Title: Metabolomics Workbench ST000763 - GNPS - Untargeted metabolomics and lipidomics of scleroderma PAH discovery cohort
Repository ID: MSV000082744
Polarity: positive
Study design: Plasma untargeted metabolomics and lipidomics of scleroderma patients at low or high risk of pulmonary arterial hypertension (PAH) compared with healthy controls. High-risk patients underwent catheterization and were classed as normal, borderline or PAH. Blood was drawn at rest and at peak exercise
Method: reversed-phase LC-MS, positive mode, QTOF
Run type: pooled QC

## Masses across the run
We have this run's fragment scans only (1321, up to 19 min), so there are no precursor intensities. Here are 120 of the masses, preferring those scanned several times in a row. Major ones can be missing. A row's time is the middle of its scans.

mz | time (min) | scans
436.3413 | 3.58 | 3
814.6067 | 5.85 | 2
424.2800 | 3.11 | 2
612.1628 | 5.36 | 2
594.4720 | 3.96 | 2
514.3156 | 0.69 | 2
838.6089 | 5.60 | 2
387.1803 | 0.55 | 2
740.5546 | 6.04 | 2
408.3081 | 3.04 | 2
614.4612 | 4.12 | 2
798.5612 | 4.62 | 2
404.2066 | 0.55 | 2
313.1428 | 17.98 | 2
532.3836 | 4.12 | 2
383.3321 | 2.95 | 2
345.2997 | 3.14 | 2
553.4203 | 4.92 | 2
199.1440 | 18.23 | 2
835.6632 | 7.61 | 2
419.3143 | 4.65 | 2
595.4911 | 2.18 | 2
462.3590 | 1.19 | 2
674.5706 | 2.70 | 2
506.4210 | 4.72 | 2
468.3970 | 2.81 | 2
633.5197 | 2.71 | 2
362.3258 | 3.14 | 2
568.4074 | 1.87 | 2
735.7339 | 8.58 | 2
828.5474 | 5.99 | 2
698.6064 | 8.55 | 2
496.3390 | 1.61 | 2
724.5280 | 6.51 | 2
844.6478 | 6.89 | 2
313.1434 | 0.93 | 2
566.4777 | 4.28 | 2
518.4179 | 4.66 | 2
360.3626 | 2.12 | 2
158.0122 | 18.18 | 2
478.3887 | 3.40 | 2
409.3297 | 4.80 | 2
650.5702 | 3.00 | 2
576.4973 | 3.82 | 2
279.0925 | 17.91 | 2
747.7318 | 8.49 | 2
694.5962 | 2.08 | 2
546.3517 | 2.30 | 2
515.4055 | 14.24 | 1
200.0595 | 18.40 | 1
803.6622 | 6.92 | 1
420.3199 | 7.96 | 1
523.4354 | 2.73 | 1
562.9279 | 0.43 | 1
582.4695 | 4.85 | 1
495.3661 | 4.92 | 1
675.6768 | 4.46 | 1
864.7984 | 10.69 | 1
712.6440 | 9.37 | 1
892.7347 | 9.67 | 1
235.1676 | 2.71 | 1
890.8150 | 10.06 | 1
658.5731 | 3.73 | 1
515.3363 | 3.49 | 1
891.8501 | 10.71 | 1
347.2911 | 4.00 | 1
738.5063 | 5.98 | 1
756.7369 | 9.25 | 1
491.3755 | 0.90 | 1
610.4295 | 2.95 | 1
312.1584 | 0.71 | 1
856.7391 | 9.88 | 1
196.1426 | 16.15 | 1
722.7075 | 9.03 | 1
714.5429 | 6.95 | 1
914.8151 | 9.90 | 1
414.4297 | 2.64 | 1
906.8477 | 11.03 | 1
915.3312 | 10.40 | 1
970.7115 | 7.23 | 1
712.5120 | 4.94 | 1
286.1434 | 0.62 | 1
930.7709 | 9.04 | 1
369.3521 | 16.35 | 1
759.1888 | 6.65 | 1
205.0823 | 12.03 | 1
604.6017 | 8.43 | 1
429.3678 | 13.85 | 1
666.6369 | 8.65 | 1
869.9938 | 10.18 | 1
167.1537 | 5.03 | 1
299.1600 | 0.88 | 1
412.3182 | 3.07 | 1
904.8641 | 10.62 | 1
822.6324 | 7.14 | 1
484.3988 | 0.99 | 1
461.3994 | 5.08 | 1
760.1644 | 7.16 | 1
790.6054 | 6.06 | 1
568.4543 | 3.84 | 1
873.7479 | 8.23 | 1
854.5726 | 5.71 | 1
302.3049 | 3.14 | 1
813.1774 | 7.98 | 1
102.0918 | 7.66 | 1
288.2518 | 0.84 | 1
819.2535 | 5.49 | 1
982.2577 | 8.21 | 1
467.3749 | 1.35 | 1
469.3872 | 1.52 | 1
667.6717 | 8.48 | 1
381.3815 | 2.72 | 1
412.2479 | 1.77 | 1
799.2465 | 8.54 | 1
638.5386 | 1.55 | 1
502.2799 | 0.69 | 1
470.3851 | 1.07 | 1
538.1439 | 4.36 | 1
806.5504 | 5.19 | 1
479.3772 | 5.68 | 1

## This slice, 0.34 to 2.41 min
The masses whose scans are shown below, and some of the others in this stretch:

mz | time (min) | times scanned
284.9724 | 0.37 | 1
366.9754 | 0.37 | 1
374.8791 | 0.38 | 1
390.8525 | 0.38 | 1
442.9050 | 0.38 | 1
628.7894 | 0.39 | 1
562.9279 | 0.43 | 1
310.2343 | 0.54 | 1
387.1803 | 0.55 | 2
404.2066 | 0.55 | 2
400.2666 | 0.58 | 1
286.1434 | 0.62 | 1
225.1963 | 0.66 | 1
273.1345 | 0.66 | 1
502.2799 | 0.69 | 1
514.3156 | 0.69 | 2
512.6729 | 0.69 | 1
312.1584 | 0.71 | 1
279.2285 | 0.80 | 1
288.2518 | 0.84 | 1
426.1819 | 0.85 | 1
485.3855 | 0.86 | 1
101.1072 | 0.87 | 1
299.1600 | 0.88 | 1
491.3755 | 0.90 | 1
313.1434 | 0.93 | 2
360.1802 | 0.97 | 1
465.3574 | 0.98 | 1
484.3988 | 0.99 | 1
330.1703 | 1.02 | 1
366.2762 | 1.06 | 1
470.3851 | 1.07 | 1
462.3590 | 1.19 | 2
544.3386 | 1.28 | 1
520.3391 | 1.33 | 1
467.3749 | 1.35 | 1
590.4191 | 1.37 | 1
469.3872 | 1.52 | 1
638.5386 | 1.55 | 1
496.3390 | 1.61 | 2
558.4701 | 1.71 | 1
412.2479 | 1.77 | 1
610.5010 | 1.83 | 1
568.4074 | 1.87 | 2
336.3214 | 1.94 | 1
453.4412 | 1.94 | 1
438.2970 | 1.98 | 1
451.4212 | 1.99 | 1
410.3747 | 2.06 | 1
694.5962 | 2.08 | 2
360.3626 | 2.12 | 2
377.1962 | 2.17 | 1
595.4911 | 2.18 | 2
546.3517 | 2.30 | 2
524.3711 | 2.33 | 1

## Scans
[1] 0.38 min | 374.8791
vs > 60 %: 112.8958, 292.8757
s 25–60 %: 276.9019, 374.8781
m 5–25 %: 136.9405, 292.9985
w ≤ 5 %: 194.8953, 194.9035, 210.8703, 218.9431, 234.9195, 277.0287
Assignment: Likely inorganic or metal-containing ion. (p = 0.80)

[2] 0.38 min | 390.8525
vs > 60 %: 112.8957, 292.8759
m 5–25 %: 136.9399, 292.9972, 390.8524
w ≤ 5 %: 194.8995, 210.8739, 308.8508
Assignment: Likely inorganic or metal-containing ion. (p = 0.80)

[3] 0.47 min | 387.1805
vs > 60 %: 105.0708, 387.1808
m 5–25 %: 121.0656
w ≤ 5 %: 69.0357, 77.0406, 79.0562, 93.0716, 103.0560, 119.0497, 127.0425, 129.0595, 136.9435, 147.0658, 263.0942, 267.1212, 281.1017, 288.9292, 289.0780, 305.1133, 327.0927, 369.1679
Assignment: [M+H]+ of C22H26O6; best candidate, uncertain: Cc1ccc(C2OC3COC(c4ccc(C)cc4)OC3C(C(O)CO)O2)cc1. A better scan would help confirm this. (p = 0.53).
Peak formulas, by exact mass: 387.1808 = C22H27O6+ (precursor) | 281.1017 = C14H17O6+ | 121.0656 = C8H9O+ | 105.0708 = C8H9+
Chance of each structure for C22H26O6 [M+H]+: 53% Cc1ccc(C2OC3COC(c4ccc(C)cc4)OC3C(C(O)CO)O2)cc1 | 4% Cc1ccc(COC2OC3COC(c4ccc(C)cc4)OC3C(O)C2O)cc1 | 43% not listed

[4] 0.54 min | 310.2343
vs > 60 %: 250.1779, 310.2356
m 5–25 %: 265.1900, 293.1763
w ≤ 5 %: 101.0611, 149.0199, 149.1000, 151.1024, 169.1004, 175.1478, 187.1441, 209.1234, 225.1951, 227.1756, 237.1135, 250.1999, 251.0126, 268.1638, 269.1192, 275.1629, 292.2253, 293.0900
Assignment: Composition C16H33NNaO3+; not identified further. This ion alone may not settle the call. (p = 0.92).
Peak formulas, by exact mass: 310.2356 = C16H33NNaO3+ (precursor) | 292.2253 = C16H31NNaO2+ | 250.1779 = C13H25NNaO2+

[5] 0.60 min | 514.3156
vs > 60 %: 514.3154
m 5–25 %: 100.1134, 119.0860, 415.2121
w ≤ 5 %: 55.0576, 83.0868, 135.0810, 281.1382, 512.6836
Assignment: Low-mass fragments fit 135.0810 C9H11O+, 119.0860 C9H11+.

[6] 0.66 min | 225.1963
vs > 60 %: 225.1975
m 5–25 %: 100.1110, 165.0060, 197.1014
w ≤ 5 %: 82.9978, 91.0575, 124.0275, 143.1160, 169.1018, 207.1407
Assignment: Tentative composition C13H25N2O+.

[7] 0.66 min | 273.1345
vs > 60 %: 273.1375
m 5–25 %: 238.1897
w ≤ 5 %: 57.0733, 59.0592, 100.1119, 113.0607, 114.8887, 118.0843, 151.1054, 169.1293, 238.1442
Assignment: Low-mass fragments fit 113.0607 C6H9O2+, 100.1119 C6H14N+.

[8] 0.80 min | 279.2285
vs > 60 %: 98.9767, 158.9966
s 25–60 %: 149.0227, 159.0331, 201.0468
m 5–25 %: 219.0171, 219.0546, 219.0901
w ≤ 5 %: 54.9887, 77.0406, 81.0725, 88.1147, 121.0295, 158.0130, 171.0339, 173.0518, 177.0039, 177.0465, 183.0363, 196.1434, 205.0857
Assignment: Tentative composition C16H32NaO2+. This ion alone may not settle the call. Much of the strong signal is not assigned to this ion.

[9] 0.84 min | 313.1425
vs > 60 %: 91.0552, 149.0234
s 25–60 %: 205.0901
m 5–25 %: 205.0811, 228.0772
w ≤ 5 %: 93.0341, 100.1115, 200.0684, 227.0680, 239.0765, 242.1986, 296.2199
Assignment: [M+H]+ of C19H20O4; probably Benzyl butyl phthalate, CCCCOC(=O)c1ccccc1C(=O)OCc1ccccc1 or a near isomer. (p = 0.79). Class: Benzene and substituted derivatives.
Peak formulas, by exact mass: 149.0234 = C8H5O3+ | 93.0341 = C6H5O+ | 91.0552 = C7H7+
Chance of each structure for C19H20O4 [M+H]+: 44% Benzyl butyl phthalate, CCCCOC(=O)c1ccccc1C(=O)OCc1ccccc1 | 56% not listed

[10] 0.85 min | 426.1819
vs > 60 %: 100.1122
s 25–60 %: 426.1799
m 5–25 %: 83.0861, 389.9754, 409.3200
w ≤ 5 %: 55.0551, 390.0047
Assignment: Candidate ion formulas, none certain: C24H29NO4P+ 0.13. Low-mass fragments fit 100.1122 C6H14N+, 83.0861 C6H11+.

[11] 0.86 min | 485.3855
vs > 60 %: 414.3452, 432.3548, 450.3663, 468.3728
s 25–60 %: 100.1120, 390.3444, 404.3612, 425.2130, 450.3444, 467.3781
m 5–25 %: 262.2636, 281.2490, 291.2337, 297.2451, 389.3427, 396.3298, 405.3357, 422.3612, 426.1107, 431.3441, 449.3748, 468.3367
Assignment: Losses from the precursor: H2O to 467.3781. Low-mass fragments fit 100.1120 C6H14N+.

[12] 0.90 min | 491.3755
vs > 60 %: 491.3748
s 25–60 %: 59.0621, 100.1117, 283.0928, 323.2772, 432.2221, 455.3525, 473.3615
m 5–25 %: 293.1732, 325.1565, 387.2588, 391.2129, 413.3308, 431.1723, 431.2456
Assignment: Tentative composition C30H51O5+. A better scan would help confirm this.

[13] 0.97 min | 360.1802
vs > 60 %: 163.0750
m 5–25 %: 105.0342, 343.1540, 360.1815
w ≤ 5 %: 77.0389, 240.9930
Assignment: Tentatively Di(propylene glycol) dibenzoate, CC(COCC(C)OC(=O)c1ccccc1)OC(=O)c1ccccc1 or a related isomer (C20H22O5, [M+NH4]+). (p = 0.58).
Peak formulas, by exact mass: 360.1815 = C20H26NO5+ (precursor) | 343.1540 = C20H23O5+ | 163.0750 = C10H11O2+ | 105.0342 = C7H5O+
Chance of each structure for C20H22O5 [M+NH4]+: 40% Di(propylene glycol) dibenzoate, CC(COCC(C)OC(=O)c1ccccc1)OC(=O)c1ccccc1 | 8% 3-(3-benzoyloxypropoxy)propyl benzoate, O=C(OCCCOCCCOC(=O)c1ccccc1)c1ccccc1 | 4% 2-(2-benzoyloxypropoxy)propyl benzoate, CC(COC(=O)c1ccccc1)OCC(C)OC(=O)c1ccccc1 | 3% 2-(1-benzoyloxypropan-2-yloxy)propyl benzoate, CC(COC(=O)c1ccccc1)OC(C)COC(=O)c1ccccc1 | 45% not listed

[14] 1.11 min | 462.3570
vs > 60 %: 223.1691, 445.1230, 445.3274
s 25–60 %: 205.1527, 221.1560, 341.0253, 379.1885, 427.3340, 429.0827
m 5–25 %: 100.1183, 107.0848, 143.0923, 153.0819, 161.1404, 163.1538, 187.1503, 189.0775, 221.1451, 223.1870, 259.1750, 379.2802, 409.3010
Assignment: Tentative composition C28H48NO4+.

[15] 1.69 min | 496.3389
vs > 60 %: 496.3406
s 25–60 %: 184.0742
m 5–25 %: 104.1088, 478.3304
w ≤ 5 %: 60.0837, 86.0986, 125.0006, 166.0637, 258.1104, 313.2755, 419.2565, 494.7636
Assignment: [M+H]+ of LPC 16:0, C24H50NO7P; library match, given at the level the spectrum supports. Class: lysophosphatidylcholine.
Peak formulas, by exact mass: 496.3406 = C24H51NO7P+ (precursor) | 478.3304 = C24H49NO6P+ | 419.2565 = C21H40O6P+ | 313.2755 = C19H37O3+ | 258.1104 = C8H21NO6P+ | 184.0742 = C5H15NO4P+ | 166.0637 = C5H13NO3P+ | 125.0006 = C2H6O4P+

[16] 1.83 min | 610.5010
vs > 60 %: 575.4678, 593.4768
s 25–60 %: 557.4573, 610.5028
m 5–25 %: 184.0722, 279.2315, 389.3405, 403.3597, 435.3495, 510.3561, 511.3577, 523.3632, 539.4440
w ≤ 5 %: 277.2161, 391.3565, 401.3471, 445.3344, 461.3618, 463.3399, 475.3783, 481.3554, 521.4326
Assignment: Ion C36H68NO6+, likely [M+NH4]+ of C36H64O6; structure open. (p = 0.96).
Peak formulas, by exact mass: 610.5028 = C36H68NO6+ (precursor) | 593.4768 = C36H65O6+ | 575.4678 = C36H63O5+ | 557.4573 = C36H61O4+ | 435.3495 = C27H47O4+ | 403.3597 = C27H47O2+ | 389.3405 = C26H45O2+ | 279.2315 = C18H31O2+

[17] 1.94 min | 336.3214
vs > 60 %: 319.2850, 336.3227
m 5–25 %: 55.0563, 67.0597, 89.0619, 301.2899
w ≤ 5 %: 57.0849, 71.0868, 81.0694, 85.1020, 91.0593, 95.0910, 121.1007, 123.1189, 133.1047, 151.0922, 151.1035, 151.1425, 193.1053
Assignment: Low-mass fragments fit 121.1007 C9H13+, 81.0694 C6H9+.

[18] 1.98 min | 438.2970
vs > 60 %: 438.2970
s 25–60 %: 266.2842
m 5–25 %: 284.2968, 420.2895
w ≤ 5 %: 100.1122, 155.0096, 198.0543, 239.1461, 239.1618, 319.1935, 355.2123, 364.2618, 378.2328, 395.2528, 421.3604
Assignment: C21H44NO6P, [M+H]+: LPE O-16:1 or an isomer (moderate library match). Double-bond position and branching are not determined. Class: ether lysophosphatidylethanolamine.
Peak formulas, by exact mass: 438.2970 = C21H45NO6P+ (precursor) | 420.2895 = C21H43NO5P+ | 364.2618 = C18H39NO4P+ | 284.2968 = C18H38NO+ | 266.2842 = C18H36N+

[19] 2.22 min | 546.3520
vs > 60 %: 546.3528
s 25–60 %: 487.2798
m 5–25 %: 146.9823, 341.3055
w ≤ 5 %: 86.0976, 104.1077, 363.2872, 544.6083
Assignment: Probably LPC 18:0, C26H54NO7P, as [M+Na]+. (p = 0.74).
Peak formulas, by exact mass: 546.3528 = C26H54NNaO7P+ (precursor) | 487.2798 = C23H45NaO7P+ | 341.3055 = C21H41O3+ | 146.9823 = C2H5NaO4P+

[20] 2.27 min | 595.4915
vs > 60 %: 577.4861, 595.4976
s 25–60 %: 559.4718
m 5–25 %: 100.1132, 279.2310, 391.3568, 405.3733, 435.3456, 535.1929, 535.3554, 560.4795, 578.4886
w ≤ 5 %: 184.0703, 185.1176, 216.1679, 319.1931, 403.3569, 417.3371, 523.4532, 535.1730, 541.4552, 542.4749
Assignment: Ion C36H67O6+, likely [M+H]+ of C36H66O6; structure open. (p = 0.84).
Peak formulas, by exact mass: 595.4976 = C36H67O6+ (precursor) | 577.4861 = C36H65O5+ | 560.4795 = C36H64O4+• | 559.4718 = C36H63O4+ | 523.4532 = C36H59O2+ | 435.3456 = C27H47O4+ | 405.3733 = C27H49O2+ | 403.3569 = C27H47O2+ | 391.3568 = C26H47O2+ | 279.2310 = C18H31O2+ | 185.1176 = C10H17O3+

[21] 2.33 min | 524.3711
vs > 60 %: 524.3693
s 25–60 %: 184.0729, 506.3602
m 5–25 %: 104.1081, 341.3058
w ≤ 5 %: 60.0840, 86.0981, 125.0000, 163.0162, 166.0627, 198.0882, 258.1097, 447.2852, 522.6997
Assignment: Elutes with scan 19, and the two masses fit one molecule, C26H54NO7P, as [M+Na]+ there and [M+H]+ here. Level 3: LPC 18:0 | C26H54NO7P | [M+H]+.
Peak formulas, by exact mass: 524.3693 = C26H55NO7P+ (precursor) | 506.3602 = C26H53NO6P+ | 341.3058 = C21H41O3+ | 258.1097 = C8H21NO6P+ | 184.0729 = C5H15NO4P+ | 166.0627 = C5H13NO3P+ | 125.0000 = C2H6O4P+ | 104.1081 = C5H14NO+

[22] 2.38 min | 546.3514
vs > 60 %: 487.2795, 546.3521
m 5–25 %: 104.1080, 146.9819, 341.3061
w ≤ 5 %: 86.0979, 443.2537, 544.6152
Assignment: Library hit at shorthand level: LPC 18:0 | C26H54NO7P | [M+Na]+. The spectrum gives chain length, not branching or attachment site. Compound class: lysophosphatidylcholine.
Peak formulas, by exact mass: 546.3521 = C26H54NNaO7P+ (precursor) | 487.2795 = C23H45NaO7P+ | 443.2537 = C21H41NaO6P+ | 341.3061 = C21H41O3+ | 146.9819 = C2H5NaO4P+ | 104.1080 = C5H14NO+

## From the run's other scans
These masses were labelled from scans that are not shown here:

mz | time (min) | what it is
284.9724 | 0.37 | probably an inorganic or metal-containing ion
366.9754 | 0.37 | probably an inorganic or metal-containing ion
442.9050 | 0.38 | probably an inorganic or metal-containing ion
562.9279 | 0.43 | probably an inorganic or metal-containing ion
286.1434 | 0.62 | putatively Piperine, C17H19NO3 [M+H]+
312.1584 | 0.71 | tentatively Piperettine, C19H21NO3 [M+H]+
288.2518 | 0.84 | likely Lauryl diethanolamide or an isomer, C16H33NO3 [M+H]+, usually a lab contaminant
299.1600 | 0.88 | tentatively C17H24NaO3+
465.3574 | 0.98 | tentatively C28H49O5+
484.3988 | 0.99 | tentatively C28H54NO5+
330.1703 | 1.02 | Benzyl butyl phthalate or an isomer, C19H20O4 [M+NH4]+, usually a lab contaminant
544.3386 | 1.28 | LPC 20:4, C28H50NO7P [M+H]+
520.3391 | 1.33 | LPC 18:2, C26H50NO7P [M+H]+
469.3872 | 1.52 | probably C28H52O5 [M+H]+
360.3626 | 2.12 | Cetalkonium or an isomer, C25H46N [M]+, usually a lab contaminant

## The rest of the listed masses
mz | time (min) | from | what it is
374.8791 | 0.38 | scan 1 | probably an inorganic or metal-containing ion
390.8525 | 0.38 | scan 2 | probably an inorganic or metal-containing ion
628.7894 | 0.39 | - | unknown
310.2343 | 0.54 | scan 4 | probably C16H33NNaO3+
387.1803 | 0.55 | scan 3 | tentatively Cc1ccc(C2OC3COC(c4ccc(C)cc4)OC3C(C(O)CO)O2)cc1, C22H26O6 [M+H]+
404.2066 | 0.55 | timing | probably [M+NH4]+ of the molecule that gives 387.1803 (C22H26O6)
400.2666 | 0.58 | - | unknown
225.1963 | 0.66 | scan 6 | tentatively C13H25N2O+
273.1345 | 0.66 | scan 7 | unknown
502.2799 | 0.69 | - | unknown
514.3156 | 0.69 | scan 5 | unknown
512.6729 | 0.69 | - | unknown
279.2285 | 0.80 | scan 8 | tentatively C16H32NaO2+ (the spectrum may be mixed)
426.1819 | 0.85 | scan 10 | unknown
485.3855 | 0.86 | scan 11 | unknown
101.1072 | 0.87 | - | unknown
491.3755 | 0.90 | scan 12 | tentatively C30H51O5+
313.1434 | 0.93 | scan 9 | likely Benzyl butyl phthalate or an isomer, C19H20O4 [M+H]+, usually a lab contaminant
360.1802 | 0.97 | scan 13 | tentatively Di(propylene glycol) dibenzoate or an isomer, C20H22O5 [M+NH4]+, usually a lab contaminant
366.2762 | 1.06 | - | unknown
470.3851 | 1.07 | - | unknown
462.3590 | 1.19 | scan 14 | tentatively C28H48NO4+
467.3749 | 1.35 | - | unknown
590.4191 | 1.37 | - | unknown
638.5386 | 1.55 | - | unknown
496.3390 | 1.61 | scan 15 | putatively LPC 16:0, C24H50NO7P [M+H]+
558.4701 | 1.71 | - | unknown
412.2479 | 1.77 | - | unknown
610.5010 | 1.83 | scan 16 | probably C36H64O6 [M+NH4]+
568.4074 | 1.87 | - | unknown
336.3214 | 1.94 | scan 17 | unknown
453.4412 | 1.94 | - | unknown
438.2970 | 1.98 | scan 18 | tentatively LPE O-16:1 or an isomer, C21H44NO6P [M+H]+
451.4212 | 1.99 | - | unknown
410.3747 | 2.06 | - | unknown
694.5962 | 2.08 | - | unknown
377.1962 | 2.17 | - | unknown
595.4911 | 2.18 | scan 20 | probably C36H66O6 [M+H]+
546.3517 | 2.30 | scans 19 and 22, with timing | probably [M+Na]+ of the molecule that gives 524.3711 (LPC 18:0)
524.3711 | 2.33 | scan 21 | LPC 18:0, C26H54NO7P [M+H]+

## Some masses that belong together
- At 0.55 min, 2 masses probably come from one molecule, tentatively Cc1ccc(C2OC3COC(c4ccc(C)cc4)OC3C(C(O)CO)O2)cc1 (C22H26O6): 387.1803 [M+H]+ and 404.2066 [M+NH4]+.
- At 2.33 min, 2 masses probably come from one molecule, LPC 18:0 (C26H54NO7P): 524.3711 [M+H]+ and 546.3517 [M+Na]+.